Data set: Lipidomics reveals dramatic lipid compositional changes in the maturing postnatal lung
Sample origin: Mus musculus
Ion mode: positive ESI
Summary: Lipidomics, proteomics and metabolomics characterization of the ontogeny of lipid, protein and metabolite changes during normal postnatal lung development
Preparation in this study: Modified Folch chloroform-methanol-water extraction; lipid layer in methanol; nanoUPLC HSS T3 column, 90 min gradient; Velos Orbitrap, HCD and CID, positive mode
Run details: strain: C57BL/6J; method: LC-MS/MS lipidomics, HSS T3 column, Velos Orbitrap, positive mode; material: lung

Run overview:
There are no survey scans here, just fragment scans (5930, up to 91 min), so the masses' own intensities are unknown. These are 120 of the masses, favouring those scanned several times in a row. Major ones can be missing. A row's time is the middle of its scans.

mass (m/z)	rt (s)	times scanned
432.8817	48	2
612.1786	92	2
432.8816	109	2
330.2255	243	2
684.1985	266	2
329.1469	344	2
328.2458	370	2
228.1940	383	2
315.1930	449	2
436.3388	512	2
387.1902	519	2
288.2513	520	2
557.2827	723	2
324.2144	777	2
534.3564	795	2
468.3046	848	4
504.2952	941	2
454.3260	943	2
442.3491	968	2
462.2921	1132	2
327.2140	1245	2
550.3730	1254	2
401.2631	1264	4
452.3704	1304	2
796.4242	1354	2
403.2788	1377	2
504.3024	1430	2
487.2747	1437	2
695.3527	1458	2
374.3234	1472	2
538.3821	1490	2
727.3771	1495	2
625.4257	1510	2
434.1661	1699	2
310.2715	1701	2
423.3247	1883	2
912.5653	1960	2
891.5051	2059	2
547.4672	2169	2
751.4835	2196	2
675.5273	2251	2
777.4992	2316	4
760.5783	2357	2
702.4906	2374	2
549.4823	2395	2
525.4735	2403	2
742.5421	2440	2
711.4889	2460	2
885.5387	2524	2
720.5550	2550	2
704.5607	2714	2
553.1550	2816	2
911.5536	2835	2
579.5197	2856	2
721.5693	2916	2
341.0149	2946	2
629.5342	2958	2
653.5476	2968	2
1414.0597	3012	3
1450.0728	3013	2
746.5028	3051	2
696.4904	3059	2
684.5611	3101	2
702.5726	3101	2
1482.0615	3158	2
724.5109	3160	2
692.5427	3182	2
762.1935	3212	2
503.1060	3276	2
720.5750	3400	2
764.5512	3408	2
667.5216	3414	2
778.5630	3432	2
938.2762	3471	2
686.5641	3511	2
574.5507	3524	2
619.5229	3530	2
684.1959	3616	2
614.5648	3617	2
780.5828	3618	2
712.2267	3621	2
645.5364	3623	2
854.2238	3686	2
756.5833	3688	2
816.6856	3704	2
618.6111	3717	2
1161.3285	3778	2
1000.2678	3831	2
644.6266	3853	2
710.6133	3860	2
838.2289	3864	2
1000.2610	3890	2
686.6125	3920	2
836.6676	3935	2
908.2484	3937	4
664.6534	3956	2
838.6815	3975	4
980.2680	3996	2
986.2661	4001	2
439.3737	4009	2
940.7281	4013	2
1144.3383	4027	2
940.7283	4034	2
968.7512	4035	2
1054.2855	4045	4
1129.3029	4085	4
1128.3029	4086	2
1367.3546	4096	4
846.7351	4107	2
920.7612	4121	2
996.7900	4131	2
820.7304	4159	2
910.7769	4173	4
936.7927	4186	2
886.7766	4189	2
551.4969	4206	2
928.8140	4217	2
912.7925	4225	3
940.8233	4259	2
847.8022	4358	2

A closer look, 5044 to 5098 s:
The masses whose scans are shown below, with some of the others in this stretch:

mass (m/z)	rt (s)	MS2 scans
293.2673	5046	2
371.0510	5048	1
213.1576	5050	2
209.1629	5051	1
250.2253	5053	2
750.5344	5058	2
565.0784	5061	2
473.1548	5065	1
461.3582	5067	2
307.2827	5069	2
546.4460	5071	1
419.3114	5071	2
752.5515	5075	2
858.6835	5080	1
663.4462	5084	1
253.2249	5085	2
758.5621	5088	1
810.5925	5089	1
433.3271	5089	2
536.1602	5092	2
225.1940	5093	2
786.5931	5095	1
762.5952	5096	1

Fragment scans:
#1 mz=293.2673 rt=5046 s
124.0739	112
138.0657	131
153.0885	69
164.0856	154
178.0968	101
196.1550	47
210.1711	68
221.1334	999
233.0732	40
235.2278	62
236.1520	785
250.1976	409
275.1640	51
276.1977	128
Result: Composition C17H33N4+; not identified further. A better scan would help confirm this. Some main peaks are unassigned, so the spectrum may be mixed.

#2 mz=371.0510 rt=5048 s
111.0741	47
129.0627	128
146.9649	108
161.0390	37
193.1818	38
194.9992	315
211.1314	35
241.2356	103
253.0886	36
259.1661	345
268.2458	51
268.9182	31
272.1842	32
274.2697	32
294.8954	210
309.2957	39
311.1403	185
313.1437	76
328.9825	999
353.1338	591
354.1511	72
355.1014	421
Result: Likely metal adduct ion. A better scan would help confirm this.

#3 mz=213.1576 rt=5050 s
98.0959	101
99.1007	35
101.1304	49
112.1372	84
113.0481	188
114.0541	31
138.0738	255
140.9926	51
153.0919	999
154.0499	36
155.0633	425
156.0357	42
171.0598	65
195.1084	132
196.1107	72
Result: Composition C11H21N2O2+; not identified further. A better scan would help confirm this.

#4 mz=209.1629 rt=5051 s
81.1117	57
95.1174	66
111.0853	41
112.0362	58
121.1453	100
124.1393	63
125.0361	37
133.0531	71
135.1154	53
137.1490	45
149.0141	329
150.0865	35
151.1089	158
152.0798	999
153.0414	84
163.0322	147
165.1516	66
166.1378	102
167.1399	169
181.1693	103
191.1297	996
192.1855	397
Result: Mass differences fit CO to 181.1693. By mass alone: 135.1154 C10H15+.

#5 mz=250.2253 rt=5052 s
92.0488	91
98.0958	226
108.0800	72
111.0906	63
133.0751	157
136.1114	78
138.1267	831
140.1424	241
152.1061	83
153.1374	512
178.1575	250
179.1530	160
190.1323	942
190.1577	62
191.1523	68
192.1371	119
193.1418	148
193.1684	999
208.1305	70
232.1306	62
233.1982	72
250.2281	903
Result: By mass alone: 153.1374 C9H17N2+, 140.1424 C9H18N+, 138.1267 C9H16N+, 136.1114 C9H14N+, 111.0906 C6H11N2+, 108.0800 C7H10N+, 98.0958 C6H12N+, 92.0488 C6H6N+.

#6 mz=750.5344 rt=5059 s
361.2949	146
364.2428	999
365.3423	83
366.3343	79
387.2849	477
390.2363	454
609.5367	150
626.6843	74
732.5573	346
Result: Composition C43H77NO7P+; not identified further. A better scan would help confirm this.

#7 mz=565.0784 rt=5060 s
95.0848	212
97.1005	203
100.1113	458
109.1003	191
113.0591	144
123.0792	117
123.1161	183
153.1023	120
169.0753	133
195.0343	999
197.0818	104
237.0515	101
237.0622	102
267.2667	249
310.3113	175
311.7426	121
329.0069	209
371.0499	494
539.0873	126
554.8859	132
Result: Ranked ion formulas (unconfirmed): C16H27N2O16P2+ 0.63. If right, neutral C16H26N2O16P2, [M+H]+. Under C16H27N2O16P2+: fragments: 371.0499 C15H16O9P+, 329.0069 C7H9N2O13+, 237.0622 C7H14N2O5P+, 237.0515 C8H14O6P+, 169.0753 C11H9N2+, 123.1161 C9H15+, 123.0792 C8H11O+, 113.0591 C6H9O2+, 109.1003 C8H13+, 100.1113 C6H14N+, 97.1005 C7H13+, 95.0848 C7H11+.

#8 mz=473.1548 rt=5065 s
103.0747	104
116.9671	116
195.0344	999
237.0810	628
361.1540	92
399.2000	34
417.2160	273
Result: Possibly a dimer of the ion at 237.0810. By mass alone: 103.0747 C5H11O2+. Ranked ion formulas (unconfirmed): C20H29N2O9S+ 0.11.

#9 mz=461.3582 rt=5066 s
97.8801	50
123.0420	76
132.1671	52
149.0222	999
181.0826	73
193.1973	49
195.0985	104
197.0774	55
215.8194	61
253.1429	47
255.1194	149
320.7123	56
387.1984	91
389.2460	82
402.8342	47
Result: Ion C29H49O4+, likely [M+H]+ of C29H48O4; structure open. Likely class: Benzene and substituted derivatives.
Possible structures for C29H48O4 [M+H]+ (probability): 1-O-decyl 2-O-undecyl benzene-1,2-dicarboxylate, CCCCCCCCCCCOC(=O)c1ccccc1C(=O)OCCCCCCCCCC (20%); 2-henicosoxycarbonylbenzoic acid, CCCCCCCCCCCCCCCCCCCCCOC(=O)c1ccccc1C(=O)O (7%); none of these (73%)
Annotated peaks: 149.0222: C8H5O3+; 253.1429: C14H21O4+

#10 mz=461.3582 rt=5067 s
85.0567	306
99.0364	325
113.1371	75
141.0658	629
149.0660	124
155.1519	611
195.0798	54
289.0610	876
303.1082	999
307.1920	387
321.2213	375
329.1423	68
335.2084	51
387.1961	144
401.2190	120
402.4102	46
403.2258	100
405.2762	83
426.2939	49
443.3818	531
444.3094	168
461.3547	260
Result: Ion formula probably C29H49O4+. A better scan would help confirm this. Some main peaks are unassigned, so the spectrum may be mixed.

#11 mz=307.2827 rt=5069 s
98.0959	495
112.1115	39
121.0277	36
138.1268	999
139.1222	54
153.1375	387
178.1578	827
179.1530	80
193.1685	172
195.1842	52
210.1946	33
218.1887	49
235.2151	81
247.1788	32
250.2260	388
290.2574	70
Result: Ion C18H35N4+, likely [M+H]+ of C18H34N4; structure open.
Possible structures for C18H34N4 [M+H]+ (probability): CC1(C)CC(=NN=C2CC(C)(C)NC(C)(C)C2)CC(C)(C)N1 (22%); CCC1CC(=NN=C2CC(C)(C)NC(C)(C)C2)CC(C)(C)N1 (9%); none of these (69%)
Annotated peaks: 98.0959: C6H12N+; 138.1268: C9H16N+; 139.1222: C8H15N2+; 153.1375: C9H17N2+; 178.1578: C12H20N+; 179.1530: C11H19N2+; 193.1685: C12H21N2+; 195.1842: C12H23N2+; 218.1887: C15H24N+; 235.2151: C15H27N2+; 250.2260: C15H28N3+; 290.2574: C18H32N3+

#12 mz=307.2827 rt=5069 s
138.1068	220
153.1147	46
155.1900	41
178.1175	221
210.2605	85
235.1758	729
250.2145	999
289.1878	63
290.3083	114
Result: Composition C18H35N4+; not identified further. A better scan would help confirm this. Some main peaks are unassigned, so the spectrum may be mixed.

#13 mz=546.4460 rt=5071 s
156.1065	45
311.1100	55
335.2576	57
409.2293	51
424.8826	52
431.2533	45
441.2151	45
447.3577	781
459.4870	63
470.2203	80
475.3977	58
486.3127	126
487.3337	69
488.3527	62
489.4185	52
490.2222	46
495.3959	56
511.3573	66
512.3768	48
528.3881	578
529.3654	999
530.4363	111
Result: Ion formula probably C34H60NO4+.

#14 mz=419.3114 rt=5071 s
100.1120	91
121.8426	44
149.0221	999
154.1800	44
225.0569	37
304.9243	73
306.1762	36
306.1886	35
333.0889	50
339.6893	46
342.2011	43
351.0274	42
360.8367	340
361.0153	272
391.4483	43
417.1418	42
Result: Tentatively Diisononyl phthalate, CC(C)CCCCCCOC(=O)c1ccccc1C(=O)OCCCCCCC(C)C or a related isomer (C26H42O4, [M+H]+).
Possible structures for C26H42O4 [M+H]+ (probability): Diisononyl phthalate, CC(C)CCCCCCOC(=O)c1ccccc1C(=O)OCCCCCCC(C)C (24%); none of these (76%)
Annotated peaks: 149.0221: C8H5O3+

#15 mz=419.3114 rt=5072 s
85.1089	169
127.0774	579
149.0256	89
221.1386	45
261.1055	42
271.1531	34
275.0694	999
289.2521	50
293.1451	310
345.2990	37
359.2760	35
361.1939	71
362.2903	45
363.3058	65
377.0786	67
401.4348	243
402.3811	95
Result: Ion formula probably C26H43O4+. A better scan would help confirm this. Some main peaks are unassigned, so the spectrum may be mixed.

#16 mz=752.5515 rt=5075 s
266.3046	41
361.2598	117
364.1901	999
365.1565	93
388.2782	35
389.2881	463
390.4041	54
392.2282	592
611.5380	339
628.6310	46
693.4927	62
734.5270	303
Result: Ion C43H79NO7P+, likely [M+H]+ of C43H78NO7P; structure open.
Annotated peaks: 361.2598: C22H35NO3+•; 364.1901: C23H26NO3+; 611.5380: C41H71O3+

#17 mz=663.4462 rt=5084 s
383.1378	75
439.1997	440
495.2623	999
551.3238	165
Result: [M+H]+ of C42H63O4P; probably Tris(2,4-di-tert-butylphenyl)phosphate, CC(C)(C)c1ccc(OP(=O)(Oc2ccc(C(C)(C)C)cc2C(C)(C)C)Oc2ccc(C(C)(C)C)cc2C(C)(C)C)c(C(C)(C)C)c1 or a near isomer. Likely class: Organic phosphoric acids and derivatives.
Possible structures for C42H63O4P [M+H]+ (probability): Tris(2,4-di-tert-butylphenyl)phosphate, CC(C)(C)c1ccc(OP(=O)(Oc2ccc(C(C)(C)C)cc2C(C)(C)C)Oc2ccc(C(C)(C)C)cc2C(C)(C)C)c(C(C)(C)C)c1 (43%); tris(3,5-ditert-butylphenyl) phosphate, CC(C)(C)c1cc(OP(=O)(Oc2cc(C(C)(C)C)cc(C(C)(C)C)c2)Oc2cc(C(C)(C)C)cc(C(C)(C)C)c2)cc(C(C)(C)C)c1 (3%); none of these (54%)
Annotated peaks: 383.1378: C22H24O4P+; 439.1997: C26H32O4P+; 495.2623: C30H40O4P+; 551.3238: C34H48O4P+

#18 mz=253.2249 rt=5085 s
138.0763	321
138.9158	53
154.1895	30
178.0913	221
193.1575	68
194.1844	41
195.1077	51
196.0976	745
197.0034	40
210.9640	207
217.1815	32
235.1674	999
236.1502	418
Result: Composition C15H29N2O+; not identified further. A better scan would help confirm this. Some main peaks are unassigned, so the spectrum may be mixed.

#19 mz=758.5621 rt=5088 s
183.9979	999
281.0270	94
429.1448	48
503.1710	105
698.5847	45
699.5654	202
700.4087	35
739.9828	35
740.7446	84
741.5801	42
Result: Ion formula probably C42H81NO8P+. A better scan would help confirm this. Some main peaks are unassigned, so the spectrum may be mixed.

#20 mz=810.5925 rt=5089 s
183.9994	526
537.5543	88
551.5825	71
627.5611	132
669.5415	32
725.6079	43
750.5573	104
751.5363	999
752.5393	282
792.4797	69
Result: Ion formula probably C46H85NO8P+. A better scan would help confirm this.

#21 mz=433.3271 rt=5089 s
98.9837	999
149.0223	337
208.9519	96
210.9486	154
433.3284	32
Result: Ion formula probably C27H45O4+. Some main peaks are unassigned, so the spectrum may be mixed.

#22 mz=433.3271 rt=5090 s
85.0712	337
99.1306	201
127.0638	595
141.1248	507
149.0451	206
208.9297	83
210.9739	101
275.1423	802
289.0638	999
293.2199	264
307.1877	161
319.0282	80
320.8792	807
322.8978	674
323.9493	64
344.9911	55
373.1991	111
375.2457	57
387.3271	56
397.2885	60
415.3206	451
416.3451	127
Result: Ion formula probably C27H45O4+. Some main peaks are unassigned, so the spectrum may be mixed.

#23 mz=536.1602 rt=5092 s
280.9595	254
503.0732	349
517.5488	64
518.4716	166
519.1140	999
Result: Likely siloxane background ion. A better scan would help confirm this.

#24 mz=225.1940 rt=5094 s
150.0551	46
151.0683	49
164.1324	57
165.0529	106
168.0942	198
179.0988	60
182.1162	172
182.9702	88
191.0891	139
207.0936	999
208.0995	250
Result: Composition C13H25N2O+; not identified further. A better scan would help confirm this. Some main peaks are unassigned, so the spectrum may be mixed.

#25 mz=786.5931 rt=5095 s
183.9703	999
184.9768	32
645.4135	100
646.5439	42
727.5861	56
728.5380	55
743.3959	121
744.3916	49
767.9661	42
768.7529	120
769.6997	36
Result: Ion formula probably C44H85NO8P+. Some main peaks are unassigned, so the spectrum may be mixed.

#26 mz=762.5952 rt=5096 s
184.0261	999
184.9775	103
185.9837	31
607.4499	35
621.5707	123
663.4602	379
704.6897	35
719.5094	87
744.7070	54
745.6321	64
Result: Ion formula probably C42H85NO8P+. Some main peaks are unassigned, so the spectrum may be mixed.

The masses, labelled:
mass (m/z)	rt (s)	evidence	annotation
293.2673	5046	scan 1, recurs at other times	probably C17H33N4+ (the spectrum may be mixed) (perhaps background, or a peak's tail)
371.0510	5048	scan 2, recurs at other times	probably a metal adduct ion (perhaps background, or a peak's tail)
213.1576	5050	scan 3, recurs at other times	probably C11H21N2O2+ (perhaps background, or a peak's tail)
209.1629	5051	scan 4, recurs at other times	not assigned (perhaps background, or a peak's tail)
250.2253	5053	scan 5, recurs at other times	not assigned (perhaps background, or a peak's tail)
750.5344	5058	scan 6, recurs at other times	probably C43H77NO7P+ (perhaps background, or a peak's tail)
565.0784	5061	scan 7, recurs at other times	not assigned (perhaps background, or a peak's tail)
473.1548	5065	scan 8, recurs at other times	not assigned (perhaps background, or a peak's tail)
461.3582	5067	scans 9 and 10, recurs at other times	probably C29H48O4 [M+H]+ (perhaps background, or a peak's tail)
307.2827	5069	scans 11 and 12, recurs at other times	probably C18H34N4 [M+H]+ (perhaps background, or a peak's tail)
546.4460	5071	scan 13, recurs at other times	tentatively C34H60NO4+ (perhaps background, or a peak's tail)
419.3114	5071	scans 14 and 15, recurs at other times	tentatively Diisononyl phthalate or an isomer, C26H42O4 [M+H]+, usually a lab contaminant (perhaps background, or a peak's tail)
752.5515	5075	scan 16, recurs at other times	probably C43H78NO7P [M+H]+ (perhaps background, or a peak's tail)
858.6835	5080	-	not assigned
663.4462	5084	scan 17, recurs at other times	likely Tris(2,4-di-tert-butylphenyl)phosphate or an isomer, C42H63O4P [M+H]+, usually a lab contaminant (perhaps background, or a peak's tail)
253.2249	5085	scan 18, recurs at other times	probably C15H29N2O+ (the spectrum may be mixed) (perhaps background, or a peak's tail)
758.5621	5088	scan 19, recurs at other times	tentatively C42H81NO8P+ (the spectrum may be mixed) (perhaps background, or a peak's tail)
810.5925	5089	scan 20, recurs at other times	tentatively C46H85NO8P+ (perhaps background, or a peak's tail)
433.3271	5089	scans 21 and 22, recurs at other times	tentatively C27H45O4+ (the spectrum may be mixed) (perhaps background, or a peak's tail)
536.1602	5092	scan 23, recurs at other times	probably a siloxane background ion (perhaps background, or a peak's tail)
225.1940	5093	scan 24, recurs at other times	probably C13H25N2O+ (the spectrum may be mixed) (perhaps background, or a peak's tail)
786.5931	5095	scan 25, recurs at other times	tentatively C44H85NO8P+ (the spectrum may be mixed) (perhaps background, or a peak's tail)
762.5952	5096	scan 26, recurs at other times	tentatively C42H85NO8P+ (the spectrum may be mixed) (perhaps background, or a peak's tail)